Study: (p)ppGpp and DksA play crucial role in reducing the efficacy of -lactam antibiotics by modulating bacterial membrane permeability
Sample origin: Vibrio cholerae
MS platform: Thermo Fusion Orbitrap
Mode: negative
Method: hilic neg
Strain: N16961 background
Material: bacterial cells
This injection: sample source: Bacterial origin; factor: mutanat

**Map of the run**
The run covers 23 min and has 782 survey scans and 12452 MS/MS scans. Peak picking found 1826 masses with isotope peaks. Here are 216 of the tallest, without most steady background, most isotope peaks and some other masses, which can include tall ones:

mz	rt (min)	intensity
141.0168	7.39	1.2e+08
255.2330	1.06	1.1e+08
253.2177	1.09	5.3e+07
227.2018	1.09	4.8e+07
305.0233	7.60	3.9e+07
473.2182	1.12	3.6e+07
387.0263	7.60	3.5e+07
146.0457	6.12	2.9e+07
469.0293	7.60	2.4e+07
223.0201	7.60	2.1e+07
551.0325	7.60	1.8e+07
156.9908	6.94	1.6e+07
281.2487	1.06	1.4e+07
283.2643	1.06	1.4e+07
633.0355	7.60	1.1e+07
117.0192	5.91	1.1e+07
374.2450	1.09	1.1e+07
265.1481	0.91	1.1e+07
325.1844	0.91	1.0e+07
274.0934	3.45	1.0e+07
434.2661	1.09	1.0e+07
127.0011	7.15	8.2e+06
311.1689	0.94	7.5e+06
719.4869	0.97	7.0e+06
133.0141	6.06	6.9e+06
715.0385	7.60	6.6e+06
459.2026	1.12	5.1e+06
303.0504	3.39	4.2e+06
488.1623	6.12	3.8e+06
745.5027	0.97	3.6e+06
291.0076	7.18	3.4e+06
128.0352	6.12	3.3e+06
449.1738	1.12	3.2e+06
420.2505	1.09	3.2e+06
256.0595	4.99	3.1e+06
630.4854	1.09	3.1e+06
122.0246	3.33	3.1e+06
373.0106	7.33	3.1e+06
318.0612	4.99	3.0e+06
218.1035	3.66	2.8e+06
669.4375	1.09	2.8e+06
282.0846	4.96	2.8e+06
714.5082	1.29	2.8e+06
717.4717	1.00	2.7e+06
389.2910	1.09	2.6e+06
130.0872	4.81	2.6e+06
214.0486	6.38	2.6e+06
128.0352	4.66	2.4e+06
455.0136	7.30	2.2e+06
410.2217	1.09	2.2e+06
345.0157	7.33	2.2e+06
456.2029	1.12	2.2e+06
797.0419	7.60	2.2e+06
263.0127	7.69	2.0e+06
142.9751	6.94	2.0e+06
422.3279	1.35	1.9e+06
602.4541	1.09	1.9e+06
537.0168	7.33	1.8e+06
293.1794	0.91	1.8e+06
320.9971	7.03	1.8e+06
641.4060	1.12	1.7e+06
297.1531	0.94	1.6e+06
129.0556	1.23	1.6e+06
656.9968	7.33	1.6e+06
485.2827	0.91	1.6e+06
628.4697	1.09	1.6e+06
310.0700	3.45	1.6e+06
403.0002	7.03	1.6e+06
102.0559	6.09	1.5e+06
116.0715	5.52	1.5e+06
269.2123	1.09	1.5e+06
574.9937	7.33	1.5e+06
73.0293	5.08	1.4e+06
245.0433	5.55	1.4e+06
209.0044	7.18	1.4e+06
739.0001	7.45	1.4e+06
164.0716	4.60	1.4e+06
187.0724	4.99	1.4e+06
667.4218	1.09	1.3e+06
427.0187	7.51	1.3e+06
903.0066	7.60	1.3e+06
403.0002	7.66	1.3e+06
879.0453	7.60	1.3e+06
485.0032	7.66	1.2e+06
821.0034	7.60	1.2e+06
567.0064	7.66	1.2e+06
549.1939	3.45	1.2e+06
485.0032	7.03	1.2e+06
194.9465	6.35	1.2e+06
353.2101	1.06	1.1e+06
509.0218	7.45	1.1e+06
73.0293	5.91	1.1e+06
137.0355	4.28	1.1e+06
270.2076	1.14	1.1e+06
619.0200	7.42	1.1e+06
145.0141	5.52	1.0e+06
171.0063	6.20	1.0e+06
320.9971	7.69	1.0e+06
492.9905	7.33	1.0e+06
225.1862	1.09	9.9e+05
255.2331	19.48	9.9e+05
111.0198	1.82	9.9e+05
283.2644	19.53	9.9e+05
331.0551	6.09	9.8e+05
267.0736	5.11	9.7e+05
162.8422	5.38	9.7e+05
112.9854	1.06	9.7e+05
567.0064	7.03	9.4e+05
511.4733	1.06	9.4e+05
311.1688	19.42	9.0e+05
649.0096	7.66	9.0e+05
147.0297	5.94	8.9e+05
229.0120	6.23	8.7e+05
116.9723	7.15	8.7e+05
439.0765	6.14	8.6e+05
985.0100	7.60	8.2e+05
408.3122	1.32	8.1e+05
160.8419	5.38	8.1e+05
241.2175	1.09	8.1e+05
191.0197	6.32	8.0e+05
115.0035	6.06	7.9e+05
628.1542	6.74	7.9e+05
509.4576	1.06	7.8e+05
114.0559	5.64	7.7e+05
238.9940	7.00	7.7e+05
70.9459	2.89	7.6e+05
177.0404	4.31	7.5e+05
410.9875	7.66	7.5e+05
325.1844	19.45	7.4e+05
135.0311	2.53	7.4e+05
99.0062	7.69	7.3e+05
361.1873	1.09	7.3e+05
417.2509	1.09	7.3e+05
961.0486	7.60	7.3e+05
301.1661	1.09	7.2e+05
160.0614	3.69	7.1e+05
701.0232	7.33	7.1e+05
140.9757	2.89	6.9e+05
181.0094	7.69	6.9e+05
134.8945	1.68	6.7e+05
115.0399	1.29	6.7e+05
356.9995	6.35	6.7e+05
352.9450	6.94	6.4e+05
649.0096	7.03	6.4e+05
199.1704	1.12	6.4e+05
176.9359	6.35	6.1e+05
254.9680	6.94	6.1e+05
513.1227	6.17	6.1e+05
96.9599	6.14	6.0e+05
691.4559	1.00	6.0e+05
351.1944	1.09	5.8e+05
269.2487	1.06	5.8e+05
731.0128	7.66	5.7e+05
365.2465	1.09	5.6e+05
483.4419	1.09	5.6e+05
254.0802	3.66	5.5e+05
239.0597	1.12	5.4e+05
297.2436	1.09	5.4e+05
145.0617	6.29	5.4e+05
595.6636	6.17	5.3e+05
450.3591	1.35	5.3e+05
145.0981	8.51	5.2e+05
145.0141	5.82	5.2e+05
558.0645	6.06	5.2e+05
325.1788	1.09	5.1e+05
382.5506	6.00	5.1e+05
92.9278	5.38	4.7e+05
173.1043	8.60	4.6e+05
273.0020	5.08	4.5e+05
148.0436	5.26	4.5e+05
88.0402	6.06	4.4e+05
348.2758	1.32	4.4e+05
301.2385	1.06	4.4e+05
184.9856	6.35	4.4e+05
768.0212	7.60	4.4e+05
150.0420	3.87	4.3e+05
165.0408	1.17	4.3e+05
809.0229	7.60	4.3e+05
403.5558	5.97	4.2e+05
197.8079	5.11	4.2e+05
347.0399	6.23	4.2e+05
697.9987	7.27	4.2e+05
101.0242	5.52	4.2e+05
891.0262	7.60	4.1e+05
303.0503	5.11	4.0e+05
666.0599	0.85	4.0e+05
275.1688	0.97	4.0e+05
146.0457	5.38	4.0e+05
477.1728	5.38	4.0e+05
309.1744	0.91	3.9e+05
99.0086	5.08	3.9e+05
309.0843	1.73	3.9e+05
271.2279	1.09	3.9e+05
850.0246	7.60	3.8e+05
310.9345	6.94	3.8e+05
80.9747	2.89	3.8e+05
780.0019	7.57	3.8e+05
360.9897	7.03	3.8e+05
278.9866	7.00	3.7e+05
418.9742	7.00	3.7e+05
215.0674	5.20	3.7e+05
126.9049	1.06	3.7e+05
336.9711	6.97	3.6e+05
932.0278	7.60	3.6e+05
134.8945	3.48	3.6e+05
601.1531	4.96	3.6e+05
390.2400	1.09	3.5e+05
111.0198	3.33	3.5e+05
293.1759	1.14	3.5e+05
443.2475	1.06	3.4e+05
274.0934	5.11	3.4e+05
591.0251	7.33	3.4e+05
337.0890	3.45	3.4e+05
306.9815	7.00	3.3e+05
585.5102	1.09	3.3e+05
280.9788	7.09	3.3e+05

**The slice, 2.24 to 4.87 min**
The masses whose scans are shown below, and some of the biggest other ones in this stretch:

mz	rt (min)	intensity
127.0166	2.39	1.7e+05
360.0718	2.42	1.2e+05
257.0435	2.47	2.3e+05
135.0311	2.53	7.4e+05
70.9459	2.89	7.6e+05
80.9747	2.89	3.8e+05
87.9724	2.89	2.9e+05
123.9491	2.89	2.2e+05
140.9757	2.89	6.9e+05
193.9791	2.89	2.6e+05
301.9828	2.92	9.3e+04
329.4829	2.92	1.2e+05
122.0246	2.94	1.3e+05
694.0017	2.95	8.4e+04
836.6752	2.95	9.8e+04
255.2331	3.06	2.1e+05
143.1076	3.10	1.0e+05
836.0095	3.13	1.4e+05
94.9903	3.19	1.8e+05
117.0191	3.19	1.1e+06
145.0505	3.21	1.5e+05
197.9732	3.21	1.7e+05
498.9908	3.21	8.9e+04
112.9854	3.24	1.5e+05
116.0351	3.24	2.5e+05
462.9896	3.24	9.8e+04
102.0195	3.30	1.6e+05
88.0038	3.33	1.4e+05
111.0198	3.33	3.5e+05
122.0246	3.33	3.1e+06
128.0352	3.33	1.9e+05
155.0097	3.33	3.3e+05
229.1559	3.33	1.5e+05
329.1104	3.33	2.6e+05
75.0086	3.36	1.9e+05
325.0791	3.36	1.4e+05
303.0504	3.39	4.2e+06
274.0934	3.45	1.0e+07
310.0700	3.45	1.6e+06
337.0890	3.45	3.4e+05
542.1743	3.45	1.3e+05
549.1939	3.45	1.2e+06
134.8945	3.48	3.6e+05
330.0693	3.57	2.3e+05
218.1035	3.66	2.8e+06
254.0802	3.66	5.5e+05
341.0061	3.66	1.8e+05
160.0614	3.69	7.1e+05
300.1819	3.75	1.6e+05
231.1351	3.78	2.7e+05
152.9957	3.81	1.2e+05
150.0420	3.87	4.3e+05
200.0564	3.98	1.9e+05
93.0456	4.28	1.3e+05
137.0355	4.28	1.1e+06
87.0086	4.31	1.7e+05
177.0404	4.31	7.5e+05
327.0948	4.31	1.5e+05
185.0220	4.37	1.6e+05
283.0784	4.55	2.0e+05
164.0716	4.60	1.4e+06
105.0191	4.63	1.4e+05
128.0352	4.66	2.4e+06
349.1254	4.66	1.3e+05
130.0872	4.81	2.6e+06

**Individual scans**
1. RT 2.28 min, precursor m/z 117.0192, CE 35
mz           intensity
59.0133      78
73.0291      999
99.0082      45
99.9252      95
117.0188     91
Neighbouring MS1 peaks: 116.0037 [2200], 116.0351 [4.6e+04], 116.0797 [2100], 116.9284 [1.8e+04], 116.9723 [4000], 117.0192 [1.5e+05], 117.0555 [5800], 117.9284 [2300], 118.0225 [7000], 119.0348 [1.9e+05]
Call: Tentatively Succinic acid, O=C(O)CCC(=O)O (C4H6O4, [M-H]-).
Structure candidates for C4H6O4 [M-H]-, most likely first:
- Succinic acid, O=C(O)CCC(=O)O 0.63
- other 0.37
Peaks:
- 59.0133: C2H3O2- (loss of C2H2O2)
- 73.0291: C3H5O2- (loss of CO2)
- 99.0082: C4H3O3- (loss of H2O)
- 117.0188: precursor

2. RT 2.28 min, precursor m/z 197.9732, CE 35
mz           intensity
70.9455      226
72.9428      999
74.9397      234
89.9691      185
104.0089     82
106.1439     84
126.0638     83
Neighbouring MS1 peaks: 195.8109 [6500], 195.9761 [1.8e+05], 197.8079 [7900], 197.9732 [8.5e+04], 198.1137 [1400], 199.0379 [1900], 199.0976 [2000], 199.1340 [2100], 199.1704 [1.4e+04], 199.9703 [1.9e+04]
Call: Likely inorganic or metal-containing ion.

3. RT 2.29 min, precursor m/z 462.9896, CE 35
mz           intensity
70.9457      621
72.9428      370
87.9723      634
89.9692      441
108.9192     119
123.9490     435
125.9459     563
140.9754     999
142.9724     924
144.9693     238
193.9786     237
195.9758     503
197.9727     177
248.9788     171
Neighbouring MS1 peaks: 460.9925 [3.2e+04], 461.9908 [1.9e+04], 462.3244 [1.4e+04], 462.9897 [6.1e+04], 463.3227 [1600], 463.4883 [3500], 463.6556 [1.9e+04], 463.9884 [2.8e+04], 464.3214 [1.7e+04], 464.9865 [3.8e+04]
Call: Likely inorganic or metal-containing ion.

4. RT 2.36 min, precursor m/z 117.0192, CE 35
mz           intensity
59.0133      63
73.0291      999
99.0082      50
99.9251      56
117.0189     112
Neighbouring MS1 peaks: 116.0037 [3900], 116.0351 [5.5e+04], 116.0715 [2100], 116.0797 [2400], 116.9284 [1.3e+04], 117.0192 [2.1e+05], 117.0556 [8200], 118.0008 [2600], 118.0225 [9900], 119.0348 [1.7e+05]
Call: Tentatively Succinic acid, O=C(O)CCC(=O)O (C4H6O4, [M-H]-).
Structure candidates for C4H6O4 [M-H]-, most likely first:
- Succinic acid, O=C(O)CCC(=O)O 0.63
- other 0.37
Peaks:
- 59.0133: C2H3O2- (loss of C2H2O2)
- 73.0291: C3H5O2- (loss of CO2)
- 99.0082: C4H3O3- (loss of H2O)
- 117.0189: precursor

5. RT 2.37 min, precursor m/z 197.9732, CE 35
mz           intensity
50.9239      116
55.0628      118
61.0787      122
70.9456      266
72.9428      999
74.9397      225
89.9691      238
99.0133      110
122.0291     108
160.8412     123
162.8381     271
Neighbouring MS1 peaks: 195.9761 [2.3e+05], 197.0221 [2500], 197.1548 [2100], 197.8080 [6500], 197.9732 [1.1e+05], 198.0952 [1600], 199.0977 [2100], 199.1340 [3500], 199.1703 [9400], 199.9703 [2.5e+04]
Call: Likely inorganic or metal-containing ion.

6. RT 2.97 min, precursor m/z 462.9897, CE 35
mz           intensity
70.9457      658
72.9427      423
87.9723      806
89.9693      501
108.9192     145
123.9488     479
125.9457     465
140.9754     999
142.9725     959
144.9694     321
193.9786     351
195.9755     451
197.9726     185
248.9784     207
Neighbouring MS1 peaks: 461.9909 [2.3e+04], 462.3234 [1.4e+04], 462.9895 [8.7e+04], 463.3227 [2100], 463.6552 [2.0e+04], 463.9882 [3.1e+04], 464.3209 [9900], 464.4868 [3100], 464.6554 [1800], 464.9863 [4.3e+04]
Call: Likely inorganic or metal-containing ion.

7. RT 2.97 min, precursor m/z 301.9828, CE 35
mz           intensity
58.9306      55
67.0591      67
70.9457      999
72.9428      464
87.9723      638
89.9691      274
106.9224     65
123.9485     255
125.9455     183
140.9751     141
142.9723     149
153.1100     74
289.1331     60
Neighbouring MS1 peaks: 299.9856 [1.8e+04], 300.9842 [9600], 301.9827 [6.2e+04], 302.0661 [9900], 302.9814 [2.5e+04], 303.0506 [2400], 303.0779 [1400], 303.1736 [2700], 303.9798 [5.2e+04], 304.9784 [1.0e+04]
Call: Likely inorganic or metal-containing ion.

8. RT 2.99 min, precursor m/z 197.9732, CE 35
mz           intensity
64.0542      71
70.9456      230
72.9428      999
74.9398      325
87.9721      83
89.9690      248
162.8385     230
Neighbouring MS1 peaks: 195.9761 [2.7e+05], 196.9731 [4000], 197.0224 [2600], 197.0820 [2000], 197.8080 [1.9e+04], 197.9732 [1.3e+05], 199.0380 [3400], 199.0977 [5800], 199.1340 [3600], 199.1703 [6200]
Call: Likely inorganic or metal-containing ion.

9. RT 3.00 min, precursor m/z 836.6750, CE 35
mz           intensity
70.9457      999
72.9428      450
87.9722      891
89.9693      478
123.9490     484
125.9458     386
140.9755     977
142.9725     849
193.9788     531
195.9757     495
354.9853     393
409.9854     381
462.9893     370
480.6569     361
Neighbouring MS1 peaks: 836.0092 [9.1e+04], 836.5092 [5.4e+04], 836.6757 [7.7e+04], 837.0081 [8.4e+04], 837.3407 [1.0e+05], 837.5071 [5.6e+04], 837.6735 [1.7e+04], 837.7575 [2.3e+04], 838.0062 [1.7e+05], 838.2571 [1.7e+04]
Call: Likely multiply charged ion. Another ion of the same compound would help confirm this. The spectrum may be mixed.

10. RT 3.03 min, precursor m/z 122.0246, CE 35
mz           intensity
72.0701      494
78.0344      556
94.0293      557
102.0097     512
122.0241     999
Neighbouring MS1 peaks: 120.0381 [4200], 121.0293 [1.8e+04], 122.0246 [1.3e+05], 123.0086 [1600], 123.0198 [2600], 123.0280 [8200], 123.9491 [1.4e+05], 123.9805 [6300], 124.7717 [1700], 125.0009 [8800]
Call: Likely formula C6H5NO2 ([M-H]-, ion C6H4NO2-).
Structure candidates for C6H5NO2 [M-H]-, most likely first:
- Isonicotinic acid, O=C(O)c1ccncc1 0.26
- other 0.74
Peaks:
- 78.0344: C5H4N- (loss of CO2)
- 94.0293: C5H4NO- (loss of CO)
- 122.0241: precursor

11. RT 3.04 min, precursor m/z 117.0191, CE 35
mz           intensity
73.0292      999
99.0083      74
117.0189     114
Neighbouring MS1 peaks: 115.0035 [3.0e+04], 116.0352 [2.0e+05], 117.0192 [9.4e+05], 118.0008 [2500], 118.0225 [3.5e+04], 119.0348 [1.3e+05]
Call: Likely Succinic acid, O=C(O)CCC(=O)O (C4H6O4, [M-H]-).
Structure candidates for C4H6O4 [M-H]-, most likely first:
- Succinic acid, O=C(O)CCC(=O)O 0.78
- other 0.22
Peaks:
- 73.0292: C3H5O2- (loss of CO2)
- 99.0083: C4H3O3- (loss of H2O)
- 117.0189: precursor

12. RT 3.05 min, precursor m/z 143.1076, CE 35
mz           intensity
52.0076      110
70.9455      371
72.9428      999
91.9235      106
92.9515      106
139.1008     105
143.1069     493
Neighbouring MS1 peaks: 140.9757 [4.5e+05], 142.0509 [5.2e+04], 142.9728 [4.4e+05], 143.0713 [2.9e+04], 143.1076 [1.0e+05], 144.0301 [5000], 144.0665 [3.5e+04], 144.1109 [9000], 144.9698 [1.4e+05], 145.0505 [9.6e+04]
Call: The ion is C8H15O2-. This scan alone may not settle the call. Much of the strong signal is not assigned to this ion. The spectrum may be mixed.

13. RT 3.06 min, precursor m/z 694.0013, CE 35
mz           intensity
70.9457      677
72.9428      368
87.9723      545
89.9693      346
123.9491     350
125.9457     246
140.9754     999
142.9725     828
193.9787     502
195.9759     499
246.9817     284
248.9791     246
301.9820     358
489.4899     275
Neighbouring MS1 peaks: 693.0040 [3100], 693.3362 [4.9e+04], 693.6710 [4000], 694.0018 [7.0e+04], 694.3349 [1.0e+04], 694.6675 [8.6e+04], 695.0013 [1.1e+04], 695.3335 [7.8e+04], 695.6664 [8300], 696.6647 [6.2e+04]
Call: Likely inorganic or metal-containing ion. The spectrum may be mixed.

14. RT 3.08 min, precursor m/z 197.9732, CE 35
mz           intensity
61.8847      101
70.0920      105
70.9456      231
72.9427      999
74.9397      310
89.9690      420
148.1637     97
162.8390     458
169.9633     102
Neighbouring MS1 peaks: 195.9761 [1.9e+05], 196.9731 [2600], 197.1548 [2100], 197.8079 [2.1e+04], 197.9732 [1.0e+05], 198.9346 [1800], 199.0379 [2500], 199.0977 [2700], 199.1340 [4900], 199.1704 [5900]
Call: Likely inorganic or metal-containing ion.

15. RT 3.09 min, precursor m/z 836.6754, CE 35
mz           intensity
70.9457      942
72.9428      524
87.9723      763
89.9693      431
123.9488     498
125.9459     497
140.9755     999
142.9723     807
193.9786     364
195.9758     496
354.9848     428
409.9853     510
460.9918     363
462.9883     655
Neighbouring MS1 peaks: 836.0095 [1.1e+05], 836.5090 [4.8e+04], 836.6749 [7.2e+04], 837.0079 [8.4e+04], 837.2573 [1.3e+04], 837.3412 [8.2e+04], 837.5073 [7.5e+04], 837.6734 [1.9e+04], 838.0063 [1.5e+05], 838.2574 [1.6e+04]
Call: Likely multiply charged ion. Another ion of the same compound would help confirm this. The spectrum may be mixed.

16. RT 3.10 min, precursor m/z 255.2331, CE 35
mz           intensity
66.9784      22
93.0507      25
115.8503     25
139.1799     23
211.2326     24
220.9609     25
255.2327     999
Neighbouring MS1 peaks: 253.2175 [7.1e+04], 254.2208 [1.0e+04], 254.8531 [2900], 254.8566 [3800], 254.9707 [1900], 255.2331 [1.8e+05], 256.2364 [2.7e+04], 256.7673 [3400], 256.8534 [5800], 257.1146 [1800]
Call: Ion formula probably C16H31O2-.

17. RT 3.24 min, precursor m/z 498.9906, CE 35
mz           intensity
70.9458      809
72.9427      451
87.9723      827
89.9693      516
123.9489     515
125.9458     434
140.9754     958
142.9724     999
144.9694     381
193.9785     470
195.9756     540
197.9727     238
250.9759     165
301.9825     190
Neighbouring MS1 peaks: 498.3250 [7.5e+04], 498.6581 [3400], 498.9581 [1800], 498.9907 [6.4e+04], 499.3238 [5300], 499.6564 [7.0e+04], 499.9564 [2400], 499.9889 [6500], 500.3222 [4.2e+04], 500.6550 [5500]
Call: Likely inorganic or metal-containing ion. The spectrum may be mixed.

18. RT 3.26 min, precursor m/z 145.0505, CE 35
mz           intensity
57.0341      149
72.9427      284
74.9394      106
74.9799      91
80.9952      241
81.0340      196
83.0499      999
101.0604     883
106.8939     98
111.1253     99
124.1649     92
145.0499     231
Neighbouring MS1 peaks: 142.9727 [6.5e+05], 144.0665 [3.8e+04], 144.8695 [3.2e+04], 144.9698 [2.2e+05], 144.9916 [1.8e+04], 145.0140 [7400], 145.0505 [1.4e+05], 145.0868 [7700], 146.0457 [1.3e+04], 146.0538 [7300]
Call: The ion is C6H9O4-. Likely class: Fatty Acyls.
Peaks:
- 57.0341: C3H5O- (loss of C3H4O3)
- 81.0340: C5H5O- (loss of CH2O2 + H2O)
- 83.0499: C5H7O- (loss of CH2O3)
- 101.0604: C5H9O2- (loss of CO2)
- 145.0499: precursor

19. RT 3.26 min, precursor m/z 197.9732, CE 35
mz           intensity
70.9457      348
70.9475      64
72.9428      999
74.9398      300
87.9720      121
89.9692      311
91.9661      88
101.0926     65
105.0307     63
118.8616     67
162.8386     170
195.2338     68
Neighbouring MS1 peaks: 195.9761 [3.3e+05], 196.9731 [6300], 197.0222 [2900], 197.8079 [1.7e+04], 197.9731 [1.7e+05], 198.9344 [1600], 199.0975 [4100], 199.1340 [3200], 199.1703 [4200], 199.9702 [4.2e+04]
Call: Likely inorganic or metal-containing ion.

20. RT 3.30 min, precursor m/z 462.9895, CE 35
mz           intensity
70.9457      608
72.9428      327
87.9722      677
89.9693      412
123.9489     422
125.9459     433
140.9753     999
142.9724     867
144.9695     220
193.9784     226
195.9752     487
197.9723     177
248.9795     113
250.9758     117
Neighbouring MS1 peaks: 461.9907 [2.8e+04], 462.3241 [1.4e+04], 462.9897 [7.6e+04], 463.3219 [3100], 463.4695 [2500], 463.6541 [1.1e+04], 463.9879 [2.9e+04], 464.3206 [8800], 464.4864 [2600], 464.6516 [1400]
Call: Likely inorganic or metal-containing ion.

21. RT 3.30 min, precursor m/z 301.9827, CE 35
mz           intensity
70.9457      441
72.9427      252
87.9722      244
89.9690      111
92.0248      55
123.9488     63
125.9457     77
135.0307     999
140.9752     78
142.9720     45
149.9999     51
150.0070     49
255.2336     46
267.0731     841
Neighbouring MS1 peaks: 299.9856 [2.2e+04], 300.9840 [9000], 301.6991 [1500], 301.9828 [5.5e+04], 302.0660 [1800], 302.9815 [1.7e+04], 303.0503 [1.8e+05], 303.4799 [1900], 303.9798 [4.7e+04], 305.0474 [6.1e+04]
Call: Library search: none. Formula: undetermined.

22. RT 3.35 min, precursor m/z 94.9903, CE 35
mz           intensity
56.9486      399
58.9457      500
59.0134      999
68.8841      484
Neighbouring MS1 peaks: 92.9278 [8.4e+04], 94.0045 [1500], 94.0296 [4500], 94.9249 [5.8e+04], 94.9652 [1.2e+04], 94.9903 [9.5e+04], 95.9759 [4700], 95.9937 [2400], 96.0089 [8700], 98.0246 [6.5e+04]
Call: Likely inorganic or metal-containing ion.

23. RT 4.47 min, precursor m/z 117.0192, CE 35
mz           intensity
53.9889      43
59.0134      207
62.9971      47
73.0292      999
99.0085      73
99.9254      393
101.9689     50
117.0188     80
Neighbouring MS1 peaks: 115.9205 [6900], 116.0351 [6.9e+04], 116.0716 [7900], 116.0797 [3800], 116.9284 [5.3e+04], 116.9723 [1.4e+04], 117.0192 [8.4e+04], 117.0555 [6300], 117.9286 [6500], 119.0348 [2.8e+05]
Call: The ion is C4H5O4-.
Peaks:
- 59.0134: C2H3O2- (loss of C2H2O2)
- 73.0292: C3H5O2- (loss of CO2)
- 99.0085: C4H3O3- (loss of H2O)
- 117.0188: precursor

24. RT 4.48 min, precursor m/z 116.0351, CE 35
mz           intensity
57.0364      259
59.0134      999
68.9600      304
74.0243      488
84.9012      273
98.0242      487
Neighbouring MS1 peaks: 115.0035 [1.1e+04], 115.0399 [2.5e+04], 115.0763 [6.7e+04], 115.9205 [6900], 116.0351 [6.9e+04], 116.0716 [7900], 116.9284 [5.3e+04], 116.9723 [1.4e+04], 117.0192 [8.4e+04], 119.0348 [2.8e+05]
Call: Ion formula probably C4H6NO3-.
Peaks:
- 59.0134: C2H3O2- (loss of C2H3NO)
- 74.0243: C2H4NO2- (loss of C2H2O)
- 98.0242: C4H4NO2- (loss of H2O)

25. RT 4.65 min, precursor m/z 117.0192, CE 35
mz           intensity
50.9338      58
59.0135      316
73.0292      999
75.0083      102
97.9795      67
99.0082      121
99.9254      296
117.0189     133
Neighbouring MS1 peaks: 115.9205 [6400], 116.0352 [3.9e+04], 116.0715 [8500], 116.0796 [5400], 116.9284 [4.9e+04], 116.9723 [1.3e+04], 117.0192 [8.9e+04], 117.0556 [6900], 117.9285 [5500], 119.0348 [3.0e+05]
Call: The ion is C4H5O4-.
Peaks:
- 59.0135: C2H3O2- (loss of C2H2O2)
- 73.0292: C3H5O2- (loss of CO2)
- 75.0083: C2H3O3- (loss of C2H2O)
- 99.0082: C4H3O3- (loss of H2O)
- 117.0189: precursor

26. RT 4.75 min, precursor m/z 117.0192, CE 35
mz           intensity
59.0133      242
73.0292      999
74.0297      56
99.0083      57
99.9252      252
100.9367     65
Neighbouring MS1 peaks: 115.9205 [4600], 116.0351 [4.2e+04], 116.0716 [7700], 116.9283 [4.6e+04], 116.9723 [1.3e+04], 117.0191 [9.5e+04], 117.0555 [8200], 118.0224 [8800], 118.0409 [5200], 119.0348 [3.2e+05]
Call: The ion is C4H5O4-.
Peaks:
- 59.0133: C2H3O2- (loss of C2H2O2)
- 73.0292: C3H5O2- (loss of CO2)
- 99.0083: C4H3O3- (loss of H2O)

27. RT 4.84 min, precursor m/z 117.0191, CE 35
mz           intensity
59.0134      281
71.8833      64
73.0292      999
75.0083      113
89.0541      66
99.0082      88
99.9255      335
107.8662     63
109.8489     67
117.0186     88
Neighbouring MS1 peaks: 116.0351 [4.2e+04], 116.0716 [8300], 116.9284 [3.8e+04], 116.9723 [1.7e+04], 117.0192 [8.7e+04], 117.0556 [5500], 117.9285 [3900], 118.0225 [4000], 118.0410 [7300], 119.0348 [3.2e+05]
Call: The ion is C4H5O4-.
Peaks:
- 59.0134: C2H3O2- (loss of C2H2O2)
- 73.0292: C3H5O2- (loss of CO2)
- 75.0083: C2H3O3- (loss of C2H2O)
- 99.0082: C4H3O3- (loss of H2O)
- 117.0186: precursor

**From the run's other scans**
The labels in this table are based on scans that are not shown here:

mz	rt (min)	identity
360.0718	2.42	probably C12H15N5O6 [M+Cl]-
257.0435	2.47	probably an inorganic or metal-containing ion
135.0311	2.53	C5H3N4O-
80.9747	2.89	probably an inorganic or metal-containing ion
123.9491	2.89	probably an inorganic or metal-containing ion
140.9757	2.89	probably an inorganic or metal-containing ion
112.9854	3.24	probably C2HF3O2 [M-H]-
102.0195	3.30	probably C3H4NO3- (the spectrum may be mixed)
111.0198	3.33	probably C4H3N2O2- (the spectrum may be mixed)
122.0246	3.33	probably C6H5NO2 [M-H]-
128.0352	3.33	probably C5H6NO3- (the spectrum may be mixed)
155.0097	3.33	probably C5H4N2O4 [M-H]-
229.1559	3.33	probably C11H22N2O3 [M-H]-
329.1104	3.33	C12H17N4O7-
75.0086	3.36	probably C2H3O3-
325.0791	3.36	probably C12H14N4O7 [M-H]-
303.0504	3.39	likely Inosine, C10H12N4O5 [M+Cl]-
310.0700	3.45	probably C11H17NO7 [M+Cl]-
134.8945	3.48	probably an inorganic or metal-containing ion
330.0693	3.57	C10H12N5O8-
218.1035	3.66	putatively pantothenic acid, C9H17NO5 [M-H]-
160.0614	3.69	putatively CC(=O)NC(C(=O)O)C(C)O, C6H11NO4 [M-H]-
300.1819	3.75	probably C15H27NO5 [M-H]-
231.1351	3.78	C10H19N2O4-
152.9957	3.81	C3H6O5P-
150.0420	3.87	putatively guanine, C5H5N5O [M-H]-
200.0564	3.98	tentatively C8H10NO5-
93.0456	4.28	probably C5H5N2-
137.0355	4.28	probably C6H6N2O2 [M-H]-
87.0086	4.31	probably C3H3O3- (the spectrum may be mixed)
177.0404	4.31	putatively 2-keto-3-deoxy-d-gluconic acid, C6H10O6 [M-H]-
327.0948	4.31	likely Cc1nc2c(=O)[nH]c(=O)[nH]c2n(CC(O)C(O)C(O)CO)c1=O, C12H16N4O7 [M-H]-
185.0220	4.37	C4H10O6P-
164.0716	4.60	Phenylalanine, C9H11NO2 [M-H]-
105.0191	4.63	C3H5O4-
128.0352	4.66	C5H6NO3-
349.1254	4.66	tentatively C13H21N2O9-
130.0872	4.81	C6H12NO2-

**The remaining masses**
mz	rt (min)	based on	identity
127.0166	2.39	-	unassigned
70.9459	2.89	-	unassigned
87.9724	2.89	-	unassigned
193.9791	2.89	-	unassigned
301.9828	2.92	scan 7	probably an inorganic or metal-containing ion
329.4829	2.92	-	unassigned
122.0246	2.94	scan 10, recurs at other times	probably C6H5NO2 [M-H]- (perhaps background, or a peak's tail)
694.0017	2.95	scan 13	probably an inorganic or metal-containing ion
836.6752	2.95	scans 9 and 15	probably a multiply charged ion
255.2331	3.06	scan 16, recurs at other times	tentatively C16H31O2- (perhaps background, or a peak's tail)
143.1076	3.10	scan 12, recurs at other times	probably C8H15O2- (the spectrum may be mixed) (perhaps background, or a peak's tail)
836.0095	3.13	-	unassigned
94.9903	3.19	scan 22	probably an inorganic or metal-containing ion
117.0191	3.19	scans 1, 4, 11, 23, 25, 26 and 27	likely Succinic acid, C4H6O4 [M-H]-
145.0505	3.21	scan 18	C6H9O4-
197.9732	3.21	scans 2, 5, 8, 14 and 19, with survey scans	probably an isotope peak of 195.9761
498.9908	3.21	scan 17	probably an inorganic or metal-containing ion
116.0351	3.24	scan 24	tentatively C4H6NO3-
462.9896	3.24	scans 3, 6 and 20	probably an inorganic or metal-containing ion
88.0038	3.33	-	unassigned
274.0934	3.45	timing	probably [M-H]- of the molecule that gives 310.0700 (C11H17NO7)
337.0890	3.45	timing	probably [M+NO3]- of the molecule that gives 310.0700 (C11H17NO7)
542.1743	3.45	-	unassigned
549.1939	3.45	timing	probably [2M-H]- of the molecule that gives 310.0700 (C11H17NO7)
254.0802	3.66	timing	probably [M+Cl]- of the molecule that gives 218.1035 (putatively pantothenic acid)
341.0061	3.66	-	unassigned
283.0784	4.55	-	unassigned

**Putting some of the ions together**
- At 3.45 min, 4 masses probably come from one molecule, C11H17NO7: 310.0700 [M+Cl]-, 274.0934 [M-H]-, 337.0890 [M+NO3]- and 549.1939 [2M-H]-.
- At 3.66 min, 2 masses probably come from one molecule, putatively pantothenic acid (C9H17NO5): 218.1035 [M-H]- and 254.0802 [M+Cl]-.